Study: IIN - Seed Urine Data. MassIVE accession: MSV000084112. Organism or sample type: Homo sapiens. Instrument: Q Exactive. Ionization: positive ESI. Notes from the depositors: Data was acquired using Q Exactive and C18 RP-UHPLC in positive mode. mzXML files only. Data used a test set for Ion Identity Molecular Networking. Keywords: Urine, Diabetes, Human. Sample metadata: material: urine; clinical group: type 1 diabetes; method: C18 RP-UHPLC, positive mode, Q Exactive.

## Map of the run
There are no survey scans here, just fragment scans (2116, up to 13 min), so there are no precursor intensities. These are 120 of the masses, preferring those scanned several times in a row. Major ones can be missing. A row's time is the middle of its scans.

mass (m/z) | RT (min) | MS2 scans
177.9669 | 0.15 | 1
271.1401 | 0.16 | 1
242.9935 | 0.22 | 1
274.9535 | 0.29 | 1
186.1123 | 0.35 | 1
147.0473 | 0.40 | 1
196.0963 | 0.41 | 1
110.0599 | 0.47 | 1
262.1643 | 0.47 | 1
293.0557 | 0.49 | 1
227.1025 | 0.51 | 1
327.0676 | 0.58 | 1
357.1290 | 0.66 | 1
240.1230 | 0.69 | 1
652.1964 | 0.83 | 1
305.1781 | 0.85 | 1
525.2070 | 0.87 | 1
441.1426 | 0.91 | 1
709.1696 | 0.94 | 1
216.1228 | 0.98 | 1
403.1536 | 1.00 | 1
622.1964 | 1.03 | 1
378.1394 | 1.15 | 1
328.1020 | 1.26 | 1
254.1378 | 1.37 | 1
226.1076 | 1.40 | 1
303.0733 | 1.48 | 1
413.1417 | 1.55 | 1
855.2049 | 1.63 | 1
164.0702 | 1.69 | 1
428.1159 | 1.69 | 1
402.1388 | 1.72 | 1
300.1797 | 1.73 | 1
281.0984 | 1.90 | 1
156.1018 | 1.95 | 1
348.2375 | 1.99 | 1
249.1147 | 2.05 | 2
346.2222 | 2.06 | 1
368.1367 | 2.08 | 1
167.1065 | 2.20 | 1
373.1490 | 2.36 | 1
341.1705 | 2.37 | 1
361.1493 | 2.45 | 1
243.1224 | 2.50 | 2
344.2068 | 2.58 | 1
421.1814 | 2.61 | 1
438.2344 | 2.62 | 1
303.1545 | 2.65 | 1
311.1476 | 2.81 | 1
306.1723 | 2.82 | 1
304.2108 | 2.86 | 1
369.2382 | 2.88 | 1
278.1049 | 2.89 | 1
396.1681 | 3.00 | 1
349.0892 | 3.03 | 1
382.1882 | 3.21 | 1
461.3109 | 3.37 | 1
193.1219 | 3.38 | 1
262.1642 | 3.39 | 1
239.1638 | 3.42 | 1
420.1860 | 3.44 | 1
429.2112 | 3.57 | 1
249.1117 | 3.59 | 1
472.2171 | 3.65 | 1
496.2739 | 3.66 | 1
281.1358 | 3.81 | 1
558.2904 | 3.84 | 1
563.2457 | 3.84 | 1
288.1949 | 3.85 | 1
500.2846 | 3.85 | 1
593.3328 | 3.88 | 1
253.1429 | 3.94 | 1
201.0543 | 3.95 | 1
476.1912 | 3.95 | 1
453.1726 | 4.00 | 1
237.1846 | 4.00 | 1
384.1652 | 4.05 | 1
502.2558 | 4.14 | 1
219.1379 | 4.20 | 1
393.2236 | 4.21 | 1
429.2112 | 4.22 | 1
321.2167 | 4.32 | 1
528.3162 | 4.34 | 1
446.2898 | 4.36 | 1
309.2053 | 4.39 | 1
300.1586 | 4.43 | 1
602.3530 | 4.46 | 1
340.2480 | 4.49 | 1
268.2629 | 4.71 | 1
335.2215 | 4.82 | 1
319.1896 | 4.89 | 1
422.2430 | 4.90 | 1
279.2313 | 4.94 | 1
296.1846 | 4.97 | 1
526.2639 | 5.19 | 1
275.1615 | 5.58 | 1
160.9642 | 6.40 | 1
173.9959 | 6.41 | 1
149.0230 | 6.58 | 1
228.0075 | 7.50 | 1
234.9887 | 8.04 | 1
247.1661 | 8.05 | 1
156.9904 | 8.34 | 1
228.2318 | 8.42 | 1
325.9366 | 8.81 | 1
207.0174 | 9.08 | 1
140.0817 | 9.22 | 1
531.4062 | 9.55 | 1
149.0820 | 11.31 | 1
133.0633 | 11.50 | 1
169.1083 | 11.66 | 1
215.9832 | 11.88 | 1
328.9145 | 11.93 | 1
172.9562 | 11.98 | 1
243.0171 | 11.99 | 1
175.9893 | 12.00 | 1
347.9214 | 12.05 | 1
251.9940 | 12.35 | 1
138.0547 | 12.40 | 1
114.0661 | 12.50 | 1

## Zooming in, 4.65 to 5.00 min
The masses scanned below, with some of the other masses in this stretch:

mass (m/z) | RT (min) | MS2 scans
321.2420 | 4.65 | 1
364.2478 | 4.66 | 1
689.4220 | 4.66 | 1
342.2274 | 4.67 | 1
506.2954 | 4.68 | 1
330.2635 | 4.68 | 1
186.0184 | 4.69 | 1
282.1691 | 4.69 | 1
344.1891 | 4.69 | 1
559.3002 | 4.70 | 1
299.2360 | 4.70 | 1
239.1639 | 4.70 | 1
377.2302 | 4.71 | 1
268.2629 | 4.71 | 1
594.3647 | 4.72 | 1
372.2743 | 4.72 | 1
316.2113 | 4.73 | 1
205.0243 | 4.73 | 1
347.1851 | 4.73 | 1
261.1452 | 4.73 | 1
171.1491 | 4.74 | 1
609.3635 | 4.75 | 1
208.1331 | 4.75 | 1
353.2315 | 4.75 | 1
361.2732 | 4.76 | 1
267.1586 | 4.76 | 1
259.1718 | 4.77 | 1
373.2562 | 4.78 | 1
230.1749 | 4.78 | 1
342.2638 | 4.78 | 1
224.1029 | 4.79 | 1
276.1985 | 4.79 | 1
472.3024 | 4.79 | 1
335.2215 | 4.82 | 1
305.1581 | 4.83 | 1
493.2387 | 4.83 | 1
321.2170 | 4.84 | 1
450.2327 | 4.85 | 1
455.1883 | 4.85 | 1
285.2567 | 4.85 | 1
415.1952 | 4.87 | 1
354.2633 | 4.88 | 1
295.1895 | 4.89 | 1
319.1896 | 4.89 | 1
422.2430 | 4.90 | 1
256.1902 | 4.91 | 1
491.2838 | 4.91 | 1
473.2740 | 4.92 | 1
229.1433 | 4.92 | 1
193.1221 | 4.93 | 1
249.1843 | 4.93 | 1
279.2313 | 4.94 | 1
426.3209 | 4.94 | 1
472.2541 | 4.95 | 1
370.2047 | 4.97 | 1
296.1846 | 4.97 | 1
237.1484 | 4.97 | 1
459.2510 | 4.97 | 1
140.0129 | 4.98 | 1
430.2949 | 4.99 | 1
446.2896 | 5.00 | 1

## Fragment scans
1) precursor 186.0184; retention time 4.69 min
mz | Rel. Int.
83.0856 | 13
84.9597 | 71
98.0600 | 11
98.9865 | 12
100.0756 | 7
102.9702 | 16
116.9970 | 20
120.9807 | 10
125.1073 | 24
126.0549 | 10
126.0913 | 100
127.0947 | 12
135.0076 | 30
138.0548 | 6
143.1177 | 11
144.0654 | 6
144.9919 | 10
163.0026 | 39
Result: No confident match or formula.

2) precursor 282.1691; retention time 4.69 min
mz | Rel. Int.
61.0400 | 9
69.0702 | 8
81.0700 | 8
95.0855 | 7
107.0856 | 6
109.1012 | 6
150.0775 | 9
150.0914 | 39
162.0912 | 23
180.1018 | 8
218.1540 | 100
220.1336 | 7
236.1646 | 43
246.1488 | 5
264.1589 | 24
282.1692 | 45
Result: Ion C15H24NO4+, likely [M+H]+ of C15H23NO4; structure open. (p = 0.95).
Peak formulas, by exact mass: 282.1692 precursor; 264.1589 C15H22NO3+; 246.1488 C15H20NO2+; 236.1646 C14H22NO2+; 220.1336 C13H18NO2+; 218.1540 C14H20NO+; 180.1018 C10H14NO2+; 162.0912 C10H12NO+; 150.0914 C9H12NO+; 109.1012 C8H13+; 107.0856 C8H11+; 95.0855 C7H11+; 81.0700 C6H9+; 69.0702 C5H9+

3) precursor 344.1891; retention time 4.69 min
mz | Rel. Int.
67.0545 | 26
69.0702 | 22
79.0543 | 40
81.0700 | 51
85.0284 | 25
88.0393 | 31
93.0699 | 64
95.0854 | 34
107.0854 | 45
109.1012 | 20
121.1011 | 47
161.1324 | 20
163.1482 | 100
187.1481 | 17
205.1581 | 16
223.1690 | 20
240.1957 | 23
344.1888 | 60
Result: Ion C17H30NO4S+, likely [M+H]+ of C17H29NO4S; structure open. (p = 0.73).
Peak formulas, by exact mass: 344.1888 precursor; 240.1957 C14H26NO2+; 223.1690 C14H23O2+; 205.1581 C14H21O+; 187.1481 C14H19+; 163.1482 C12H19+; 161.1324 C12H17+; 121.1011 C9H13+; 109.1012 C8H13+; 107.0854 C8H11+; 95.0854 C7H11+; 93.0699 C7H9+; 88.0393 C3H6NO2+; 85.0284 C4H5O2+; 81.0700 C6H9+; 79.0543 C6H7+; 69.0702 C5H9+; 67.0545 C5H7+

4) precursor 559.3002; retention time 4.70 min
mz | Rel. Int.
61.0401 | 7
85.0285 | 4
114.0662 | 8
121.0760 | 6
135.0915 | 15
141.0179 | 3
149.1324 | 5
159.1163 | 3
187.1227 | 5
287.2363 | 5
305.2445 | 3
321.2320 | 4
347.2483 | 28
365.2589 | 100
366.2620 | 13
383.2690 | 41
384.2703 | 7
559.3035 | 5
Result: Tentative composition C30H43N2O8+. (p = 0.68).
Peak formulas, by exact mass: 559.3035 precursor; 383.2690 C24H35N2O2+; 365.2589 C24H33N2O+; 347.2483 C24H31N2+; 287.2363 C20H31O+; 187.1227 C12H15N2+; 149.1324 C11H17+; 135.0915 C8H11N2+; 121.0760 C7H9N2+

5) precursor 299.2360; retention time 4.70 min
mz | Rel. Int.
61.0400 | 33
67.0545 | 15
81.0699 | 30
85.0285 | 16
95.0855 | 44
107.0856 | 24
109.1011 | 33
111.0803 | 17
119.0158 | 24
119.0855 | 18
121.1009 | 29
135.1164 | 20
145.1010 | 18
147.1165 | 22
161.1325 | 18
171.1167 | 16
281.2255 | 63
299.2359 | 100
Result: The ion is C21H31O+. (p = 1.00).
Peak formulas, by exact mass: 299.2359 precursor; 281.2255 C21H29+; 171.1167 C13H15+; 161.1325 C12H17+; 147.1165 C11H15+; 145.1010 C11H13+; 135.1164 C10H15+; 121.1009 C9H13+; 119.0855 C9H11+; 111.0803 C7H11O+; 109.1011 C8H13+; 107.0856 C8H11+; 95.0855 C7H11+; 81.0699 C6H9+; 67.0545 C5H7+

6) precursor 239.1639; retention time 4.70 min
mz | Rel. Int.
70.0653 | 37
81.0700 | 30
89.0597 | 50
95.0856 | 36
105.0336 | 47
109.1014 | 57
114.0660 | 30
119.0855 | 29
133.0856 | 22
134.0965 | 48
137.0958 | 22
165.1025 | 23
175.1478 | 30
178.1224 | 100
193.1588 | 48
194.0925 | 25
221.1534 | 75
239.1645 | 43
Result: Precursor loses H2O to 221.1534, CH2O2 to 193.1588, CH2O2 + H2O to 175.1478. By mass alone: 165.1025 C9H13N2O+, 119.0855 C9H11+, 109.1014 C8H13+, 95.0856 C7H11+, 89.0597 C4H9O2+, 81.0700 C6H9+. Often a marker: 89.0597 (polyethylene glycol unit); isomers are possible.

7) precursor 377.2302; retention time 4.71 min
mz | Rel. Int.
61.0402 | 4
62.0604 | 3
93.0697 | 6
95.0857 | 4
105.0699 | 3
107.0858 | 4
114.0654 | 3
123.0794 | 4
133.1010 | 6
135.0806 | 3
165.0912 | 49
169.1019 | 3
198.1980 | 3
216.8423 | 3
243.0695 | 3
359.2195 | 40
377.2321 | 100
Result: Tentative composition C22H33O5+. This scan alone may not settle the call. (p = 0.68).
Peak formulas, by exact mass: 377.2321 precursor; 169.1019 C13H13+; 165.0912 C10H13O2+; 135.0806 C9H11O+; 133.1010 C10H13+; 123.0794 C8H11O+; 107.0858 C8H11+; 105.0699 C8H9+; 95.0857 C7H11+; 93.0697 C7H9+

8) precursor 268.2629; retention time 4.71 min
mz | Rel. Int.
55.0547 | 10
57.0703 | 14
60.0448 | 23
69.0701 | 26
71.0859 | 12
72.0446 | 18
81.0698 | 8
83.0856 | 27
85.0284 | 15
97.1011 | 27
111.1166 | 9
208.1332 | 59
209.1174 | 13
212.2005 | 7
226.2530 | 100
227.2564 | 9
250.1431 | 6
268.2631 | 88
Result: Tentative composition C17H34NO+. (p = 0.83).
Peak formulas, by exact mass: 268.2631 precursor; 226.2530 C15H32N+; 212.2005 C13H26NO+; 111.1166 C8H15+; 97.1011 C7H13+; 83.0856 C6H11+; 81.0698 C6H9+; 72.0446 C3H6NO+; 71.0859 C5H11+; 69.0701 C5H9+; 60.0448 C2H6NO+; 57.0703 C4H9+; 55.0547 C4H7+

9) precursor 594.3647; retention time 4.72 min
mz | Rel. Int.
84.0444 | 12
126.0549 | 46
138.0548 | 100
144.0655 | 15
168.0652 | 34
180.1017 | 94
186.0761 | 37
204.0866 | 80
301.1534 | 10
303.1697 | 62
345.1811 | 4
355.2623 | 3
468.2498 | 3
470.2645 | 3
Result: Tentative composition C32H52NO9+. This scan alone may not settle the call. (p = 0.86).
Possible structures (probability): CC(=O)NC1C(OC2C=C3CC(O)CCC3(C)C3CCC4(C)C(C(C)CCC(=O)O)CCC4C23)OC(CO)C(O)C1O as [M+H]+ 0.28; CC(=O)NC1C(OC2CCC3(C)C(C2)C(O)C(O)C2C4CCC(C(C)CCC(=O)O)C4(C)CCC23)OC(CO)C(O)C1O as [M+H-H2O]+ 0.07; something else 0.65
Peak formulas, by exact mass: 204.0866 C8H14NO5+; 186.0761 C8H12NO4+; 180.1017 C10H14NO2+; 168.0652 C8H10NO3+; 144.0655 C6H10NO3+; 138.0548 C7H8NO2+; 126.0549 C6H8NO2+; 84.0444 C4H6NO+

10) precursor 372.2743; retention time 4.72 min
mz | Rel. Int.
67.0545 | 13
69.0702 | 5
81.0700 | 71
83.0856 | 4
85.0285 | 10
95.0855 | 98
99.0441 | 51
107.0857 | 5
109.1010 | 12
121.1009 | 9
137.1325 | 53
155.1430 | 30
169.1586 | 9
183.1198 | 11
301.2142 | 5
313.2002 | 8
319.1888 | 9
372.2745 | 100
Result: The ion is C20H38NO5+. This scan alone may not settle the call. (p = 0.94).
Peak formulas, by exact mass: 372.2745 precursor; 313.2002 C17H29O5+; 169.1586 C11H21O+; 155.1430 C10H19O+; 137.1325 C10H17+; 121.1009 C9H13+; 109.1010 C8H13+; 107.0857 C8H11+; 99.0441 C5H7O2+; 95.0855 C7H11+; 85.0285 C4H5O2+; 83.0856 C6H11+; 81.0700 C6H9+; 69.0702 C5H9+; 67.0545 C5H7+

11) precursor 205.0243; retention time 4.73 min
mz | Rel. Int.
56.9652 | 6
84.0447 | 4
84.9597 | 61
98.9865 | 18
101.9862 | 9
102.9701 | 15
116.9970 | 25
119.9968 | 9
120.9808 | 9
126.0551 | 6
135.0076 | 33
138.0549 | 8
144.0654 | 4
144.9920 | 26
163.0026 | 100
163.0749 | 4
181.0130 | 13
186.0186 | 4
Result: Probably not a sample metabolite as such: calcium adduct ion, CaC3H9N4O4+. (p = 0.82)

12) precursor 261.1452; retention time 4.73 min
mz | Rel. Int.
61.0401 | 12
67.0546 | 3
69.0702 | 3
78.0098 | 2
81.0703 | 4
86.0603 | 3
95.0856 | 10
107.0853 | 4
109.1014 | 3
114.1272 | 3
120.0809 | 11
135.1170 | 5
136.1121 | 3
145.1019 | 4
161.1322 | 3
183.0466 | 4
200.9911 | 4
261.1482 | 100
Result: Ranked ion formulas (unconfirmed): C11H21N2O5+ 0.13. By mass alone: 161.1322 C12H17+, 135.1170 C10H15+, 114.1272 C7H16N+, 109.1014 C8H13+, 107.0853 C8H11+, 95.0856 C7H11+, 86.0603 C4H8NO+, 81.0703 C6H9+, 69.0702 C5H9+, 67.0546 C5H7+.

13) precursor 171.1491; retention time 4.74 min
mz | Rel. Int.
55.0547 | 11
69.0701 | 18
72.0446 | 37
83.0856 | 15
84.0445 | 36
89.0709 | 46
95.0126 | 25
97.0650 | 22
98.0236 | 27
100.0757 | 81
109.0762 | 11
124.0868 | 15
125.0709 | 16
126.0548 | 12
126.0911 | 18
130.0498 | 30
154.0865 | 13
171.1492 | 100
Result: Ion C9H19N2O+, likely [M+H]+ of C9H18N2O; structure open. (p = 0.82).
Peak formulas, by exact mass: 171.1492 precursor; 126.0911 C7H12NO+; 109.0762 C6H9N2+; 100.0757 C5H10NO+; 97.0650 C6H9O+; 89.0709 C3H9N2O+; 84.0445 C4H6NO+; 83.0856 C6H11+; 72.0446 C3H6NO+; 69.0701 C5H9+; 55.0547 C4H7+

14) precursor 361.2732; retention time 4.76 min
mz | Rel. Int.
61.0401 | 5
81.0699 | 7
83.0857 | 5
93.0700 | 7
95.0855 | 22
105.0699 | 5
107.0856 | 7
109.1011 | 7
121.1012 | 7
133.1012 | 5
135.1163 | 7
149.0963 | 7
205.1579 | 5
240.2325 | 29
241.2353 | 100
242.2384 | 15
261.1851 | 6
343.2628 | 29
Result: Tentative composition C23H37O3+. Some main peaks are unassigned, so the spectrum may be mixed.

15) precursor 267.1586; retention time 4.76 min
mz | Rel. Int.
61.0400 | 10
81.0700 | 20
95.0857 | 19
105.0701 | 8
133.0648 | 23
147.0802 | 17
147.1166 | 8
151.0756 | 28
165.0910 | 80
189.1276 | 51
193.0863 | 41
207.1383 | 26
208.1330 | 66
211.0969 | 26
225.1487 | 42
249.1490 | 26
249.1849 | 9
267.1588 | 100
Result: The ion is C15H23O4+. (p = 1.00).
Peak formulas, by exact mass: 267.1588 precursor; 249.1490 C15H21O3+; 225.1487 C13H21O3+; 211.0969 C11H15O4+; 207.1383 C13H19O2+; 193.0863 C11H13O3+; 189.1276 C13H17O+; 165.0910 C10H13O2+; 151.0756 C9H11O2+; 147.1166 C11H15+; 147.0802 C10H11O+; 133.0648 C9H9O+; 105.0701 C8H9+; 95.0857 C7H11+; 81.0700 C6H9+

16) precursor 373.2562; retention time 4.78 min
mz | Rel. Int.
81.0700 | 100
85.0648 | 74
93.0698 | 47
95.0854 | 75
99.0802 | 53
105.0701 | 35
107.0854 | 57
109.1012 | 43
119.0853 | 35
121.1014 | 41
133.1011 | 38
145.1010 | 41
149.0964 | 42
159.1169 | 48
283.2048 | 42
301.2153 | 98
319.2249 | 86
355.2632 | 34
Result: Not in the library, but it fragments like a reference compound (CC1CCC2(CO)C(C(=O)O)=CCCC2C1(C)CCC(CO)CCO) offset by +18.0106 = +H2O. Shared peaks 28, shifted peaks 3. Ion formula C20H37O6+. The formula is firmer than the structure.
Peak formulas, by exact mass: 319.2249 C20H31O3+; 301.2153 C20H29O2+; 283.2048 C20H27O+; 159.1169 C12H15+; 149.0964 C10H13O+; 145.1010 C11H13+; 133.1011 C10H13+; 121.1014 C9H13+; 119.0853 C9H11+; 109.1012 C8H13+; 107.0854 C8H11+; 105.0701 C8H9+; 99.0802 C6H11O+; 95.0854 C7H11+; 93.0698 C7H9+; 85.0648 C5H9O+; 81.0700 C6H9+

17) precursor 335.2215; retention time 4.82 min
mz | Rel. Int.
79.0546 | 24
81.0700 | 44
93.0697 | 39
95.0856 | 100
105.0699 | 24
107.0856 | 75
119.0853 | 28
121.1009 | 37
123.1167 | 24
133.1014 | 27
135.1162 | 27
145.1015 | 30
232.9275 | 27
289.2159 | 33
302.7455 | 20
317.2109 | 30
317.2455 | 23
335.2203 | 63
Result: The ion is C20H31O4+. (p = 1.00).
Peak formulas, by exact mass: 335.2203 precursor; 317.2109 C20H29O3+; 289.2159 C19H29O2+; 145.1015 C11H13+; 135.1162 C10H15+; 133.1014 C10H13+; 123.1167 C9H15+; 121.1009 C9H13+; 119.0853 C9H11+; 107.0856 C8H11+; 105.0699 C8H9+; 95.0856 C7H11+; 93.0697 C7H9+; 81.0700 C6H9+; 79.0546 C6H7+

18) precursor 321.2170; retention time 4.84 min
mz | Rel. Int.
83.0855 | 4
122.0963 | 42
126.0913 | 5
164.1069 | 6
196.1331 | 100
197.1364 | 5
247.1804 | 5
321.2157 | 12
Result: Ion C18H29N2O3+, likely [M+H]+ of C18H28N2O3; structure open. (p = 0.86).
Peak formulas, by exact mass: 321.2157 precursor; 247.1804 C15H23N2O+; 196.1331 C11H18NO2+; 164.1069 C10H14NO+; 126.0913 C7H12NO+; 122.0963 C8H12N+; 83.0855 C6H11+

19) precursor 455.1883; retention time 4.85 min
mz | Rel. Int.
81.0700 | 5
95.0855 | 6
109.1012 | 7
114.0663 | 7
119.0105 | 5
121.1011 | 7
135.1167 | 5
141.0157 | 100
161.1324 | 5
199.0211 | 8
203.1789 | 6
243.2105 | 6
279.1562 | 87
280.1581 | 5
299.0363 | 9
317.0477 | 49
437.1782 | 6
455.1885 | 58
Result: Tentative composition C20H32NaO10+. (p = 0.81).
Peak formulas, by exact mass: 455.1885 precursor; 437.1782 C20H30NaO9+; 317.0477 C10H14NaO10+; 299.0363 C10H12NaO9+; 279.1562 C14H24NaO4+; 203.1789 C15H23+; 199.0211 C6H8NaO6+; 161.1324 C12H17+; 141.0157 C4H6NaO4+; 135.1167 C10H15+; 121.1011 C9H13+; 119.0105 C5H4NaO2+; 109.1012 C8H13+; 95.0855 C7H11+; 81.0700 C6H9+

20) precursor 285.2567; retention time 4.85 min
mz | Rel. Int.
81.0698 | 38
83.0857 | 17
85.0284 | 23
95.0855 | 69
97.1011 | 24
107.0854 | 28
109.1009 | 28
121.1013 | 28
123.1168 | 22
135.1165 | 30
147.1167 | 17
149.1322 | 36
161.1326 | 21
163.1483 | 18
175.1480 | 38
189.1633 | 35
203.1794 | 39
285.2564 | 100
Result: The ion is C21H33+. (p = 1.00). Likely class: Steroids and steroid derivatives.
Possible structures (probability): pregnanediol, CC(O)C1CCC2C3CCC4CC(O)CCC4(C)C3CCC12C as [M+H-2H2O]+ 0.45; 5alpha-pregnene-3beta-ol, C=CC1CCC2C3CCC4CC(O)CCC4(C)C3CCC12C as [M+H-H2O]+ 0.04; something else 0.51
Peak formulas, by exact mass: 285.2564 precursor; 203.1794 C15H23+; 189.1633 C14H21+; 175.1480 C13H19+; 163.1483 C12H19+; 161.1326 C12H17+; 149.1322 C11H17+; 147.1167 C11H15+; 135.1165 C10H15+; 123.1168 C9H15+; 121.1013 C9H13+; 109.1009 C8H13+; 107.0854 C8H11+; 97.1011 C7H13+; 95.0855 C7H11+; 83.0857 C6H11+; 81.0698 C6H9+

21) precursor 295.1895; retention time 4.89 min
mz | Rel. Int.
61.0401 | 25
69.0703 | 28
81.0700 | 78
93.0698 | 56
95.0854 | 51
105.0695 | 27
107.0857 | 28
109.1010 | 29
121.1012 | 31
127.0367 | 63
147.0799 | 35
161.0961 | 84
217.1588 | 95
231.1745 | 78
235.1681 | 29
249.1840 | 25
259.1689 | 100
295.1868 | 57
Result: The ion is C17H27O4+. (p = 0.96).
Peak formulas, by exact mass: 295.1868 precursor; 259.1689 C17H23O2+; 249.1840 C16H25O2+; 235.1681 C15H23O2+; 231.1745 C16H23O+; 217.1588 C15H21O+; 161.0961 C11H13O+; 147.0799 C10H11O+; 121.1012 C9H13+; 109.1010 C8H13+; 107.0857 C8H11+; 105.0695 C8H9+; 95.0854 C7H11+; 93.0698 C7H9+; 81.0700 C6H9+; 69.0703 C5H9+

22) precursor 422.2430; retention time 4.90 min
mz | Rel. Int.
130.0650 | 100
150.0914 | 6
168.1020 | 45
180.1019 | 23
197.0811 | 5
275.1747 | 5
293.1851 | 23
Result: Ion C25H32N3O3+, likely [M+H]+ of C25H31N3O3; structure open. (p = 0.90).
Peak formulas, by exact mass: 293.1851 C16H25N2O3+; 275.1747 C16H23N2O2+; 180.1019 C10H14NO2+; 168.1020 C9H14NO2+; 150.0914 C9H12NO+; 130.0650 C9H8N+

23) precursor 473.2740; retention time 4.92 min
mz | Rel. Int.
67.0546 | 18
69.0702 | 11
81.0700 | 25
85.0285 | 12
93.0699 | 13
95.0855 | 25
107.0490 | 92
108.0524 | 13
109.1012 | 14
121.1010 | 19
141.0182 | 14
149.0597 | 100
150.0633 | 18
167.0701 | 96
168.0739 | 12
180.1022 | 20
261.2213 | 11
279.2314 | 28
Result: The ion is C24H41O9+. This ion alone may not settle the call. (p = 0.93).
Peak formulas, by exact mass: 279.2314 C18H31O2+; 261.2213 C18H29O+; 167.0701 C9H11O3+; 149.0597 C9H9O2+; 141.0182 C6H5O4+; 121.1010 C9H13+; 109.1012 C8H13+; 107.0490 C7H7O+; 95.0855 C7H11+; 93.0699 C7H9+; 85.0285 C4H5O2+; 81.0700 C6H9+; 69.0702 C5H9+; 67.0546 C5H7+

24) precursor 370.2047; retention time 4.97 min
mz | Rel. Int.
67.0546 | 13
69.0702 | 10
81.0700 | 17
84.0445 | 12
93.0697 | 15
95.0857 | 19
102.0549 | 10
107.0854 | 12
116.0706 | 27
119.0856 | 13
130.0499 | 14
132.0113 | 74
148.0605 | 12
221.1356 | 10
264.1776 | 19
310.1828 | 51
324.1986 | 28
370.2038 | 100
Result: Ion C19H32NO4S+, likely [M+H]+ of C19H31NO4S; structure open. (p = 0.87). Likely class: Carboxylic acids and derivatives.
Peak formulas, by exact mass: 370.2038 precursor; 324.1986 C18H30NO2S+; 310.1828 C17H28NO2S+; 264.1776 C16H26NS+; 148.0605 C5H10NO4+; 132.0113 C4H6NO2S+; 130.0499 C5H8NO3+; 119.0856 C9H11+; 116.0706 C5H10NO2+; 107.0854 C8H11+; 102.0549 C4H8NO2+; 95.0857 C7H11+; 93.0697 C7H9+; 84.0445 C4H6NO+; 81.0700 C6H9+; 69.0702 C5H9+; 67.0546 C5H7+

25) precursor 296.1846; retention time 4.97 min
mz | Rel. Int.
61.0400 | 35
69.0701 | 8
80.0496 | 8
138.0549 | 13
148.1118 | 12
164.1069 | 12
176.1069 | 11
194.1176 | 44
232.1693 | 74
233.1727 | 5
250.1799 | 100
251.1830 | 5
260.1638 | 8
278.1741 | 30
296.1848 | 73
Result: Ion C16H26NO4+, likely [M+H]+ of C16H25NO4; structure open. (p = 0.94).
Peak formulas, by exact mass: 296.1848 precursor; 278.1741 C16H24NO3+; 260.1638 C16H22NO2+; 250.1799 C15H24NO2+; 232.1693 C15H22NO+; 194.1176 C11H16NO2+; 176.1069 C11H14NO+; 164.1069 C10H14NO+; 148.1118 C10H14N+; 138.0549 C7H8NO2+; 80.0496 C5H6N+; 69.0701 C5H9+

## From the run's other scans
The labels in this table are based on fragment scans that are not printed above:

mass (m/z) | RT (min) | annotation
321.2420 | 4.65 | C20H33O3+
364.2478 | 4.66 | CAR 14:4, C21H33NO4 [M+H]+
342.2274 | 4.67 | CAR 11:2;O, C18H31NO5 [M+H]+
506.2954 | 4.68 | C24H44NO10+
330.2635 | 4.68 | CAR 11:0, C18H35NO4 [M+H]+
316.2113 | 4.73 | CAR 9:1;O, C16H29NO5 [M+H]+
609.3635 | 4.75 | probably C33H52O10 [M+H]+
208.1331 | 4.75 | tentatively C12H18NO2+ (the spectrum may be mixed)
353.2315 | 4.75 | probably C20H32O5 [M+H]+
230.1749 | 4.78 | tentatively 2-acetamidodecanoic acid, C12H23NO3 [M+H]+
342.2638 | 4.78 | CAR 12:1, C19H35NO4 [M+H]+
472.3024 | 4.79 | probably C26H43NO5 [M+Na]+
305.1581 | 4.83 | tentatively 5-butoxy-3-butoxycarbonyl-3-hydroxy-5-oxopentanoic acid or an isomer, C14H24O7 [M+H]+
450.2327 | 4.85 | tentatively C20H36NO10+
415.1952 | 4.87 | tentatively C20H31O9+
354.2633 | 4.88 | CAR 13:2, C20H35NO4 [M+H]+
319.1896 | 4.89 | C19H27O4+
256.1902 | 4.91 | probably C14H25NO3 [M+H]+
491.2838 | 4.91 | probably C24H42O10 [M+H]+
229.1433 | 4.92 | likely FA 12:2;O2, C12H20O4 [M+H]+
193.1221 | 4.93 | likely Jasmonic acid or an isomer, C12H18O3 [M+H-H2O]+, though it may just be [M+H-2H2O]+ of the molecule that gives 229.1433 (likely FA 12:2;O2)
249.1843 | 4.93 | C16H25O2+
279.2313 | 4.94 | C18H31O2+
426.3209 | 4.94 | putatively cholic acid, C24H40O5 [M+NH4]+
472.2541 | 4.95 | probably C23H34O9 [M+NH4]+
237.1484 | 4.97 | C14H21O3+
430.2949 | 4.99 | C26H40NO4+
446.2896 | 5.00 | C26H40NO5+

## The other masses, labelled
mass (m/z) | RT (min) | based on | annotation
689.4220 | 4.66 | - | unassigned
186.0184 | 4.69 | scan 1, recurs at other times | unassigned (perhaps background, or a peak's tail)
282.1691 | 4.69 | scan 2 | probably C15H23NO4 [M+H]+
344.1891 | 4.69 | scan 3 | probably C17H29NO4S [M+H]+
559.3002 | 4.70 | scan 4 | tentatively C30H43N2O8+
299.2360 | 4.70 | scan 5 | C21H31O+
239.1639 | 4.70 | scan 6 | unassigned
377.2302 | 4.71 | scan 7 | tentatively C22H33O5+
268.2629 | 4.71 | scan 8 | tentatively C17H34NO+
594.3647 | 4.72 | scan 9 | tentatively C32H52NO9+
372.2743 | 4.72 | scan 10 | probably C20H38NO5+
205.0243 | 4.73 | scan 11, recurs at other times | probably a calcium adduct ion (perhaps background, or a peak's tail)
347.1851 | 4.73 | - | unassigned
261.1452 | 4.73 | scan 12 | unassigned
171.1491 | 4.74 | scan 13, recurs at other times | probably C9H18N2O [M+H]+ (perhaps background, or a peak's tail)
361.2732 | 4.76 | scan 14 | tentatively C23H37O3+ (the spectrum may be mixed)
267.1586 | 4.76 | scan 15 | C15H23O4+
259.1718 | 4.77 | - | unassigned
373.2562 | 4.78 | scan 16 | C20H37O6+
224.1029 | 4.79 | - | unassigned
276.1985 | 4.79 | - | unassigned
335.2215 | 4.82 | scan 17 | C20H31O4+
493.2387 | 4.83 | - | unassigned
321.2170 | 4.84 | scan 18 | probably C18H28N2O3 [M+H]+
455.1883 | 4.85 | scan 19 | tentatively C20H32NaO10+
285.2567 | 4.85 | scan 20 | C21H33+
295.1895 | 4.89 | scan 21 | C17H27O4+
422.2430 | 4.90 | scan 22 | probably C25H31N3O3 [M+H]+
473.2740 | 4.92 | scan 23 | probably C24H41O9+
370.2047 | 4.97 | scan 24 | probably C19H31NO4S [M+H]+
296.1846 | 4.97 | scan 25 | probably C16H25NO4 [M+H]+
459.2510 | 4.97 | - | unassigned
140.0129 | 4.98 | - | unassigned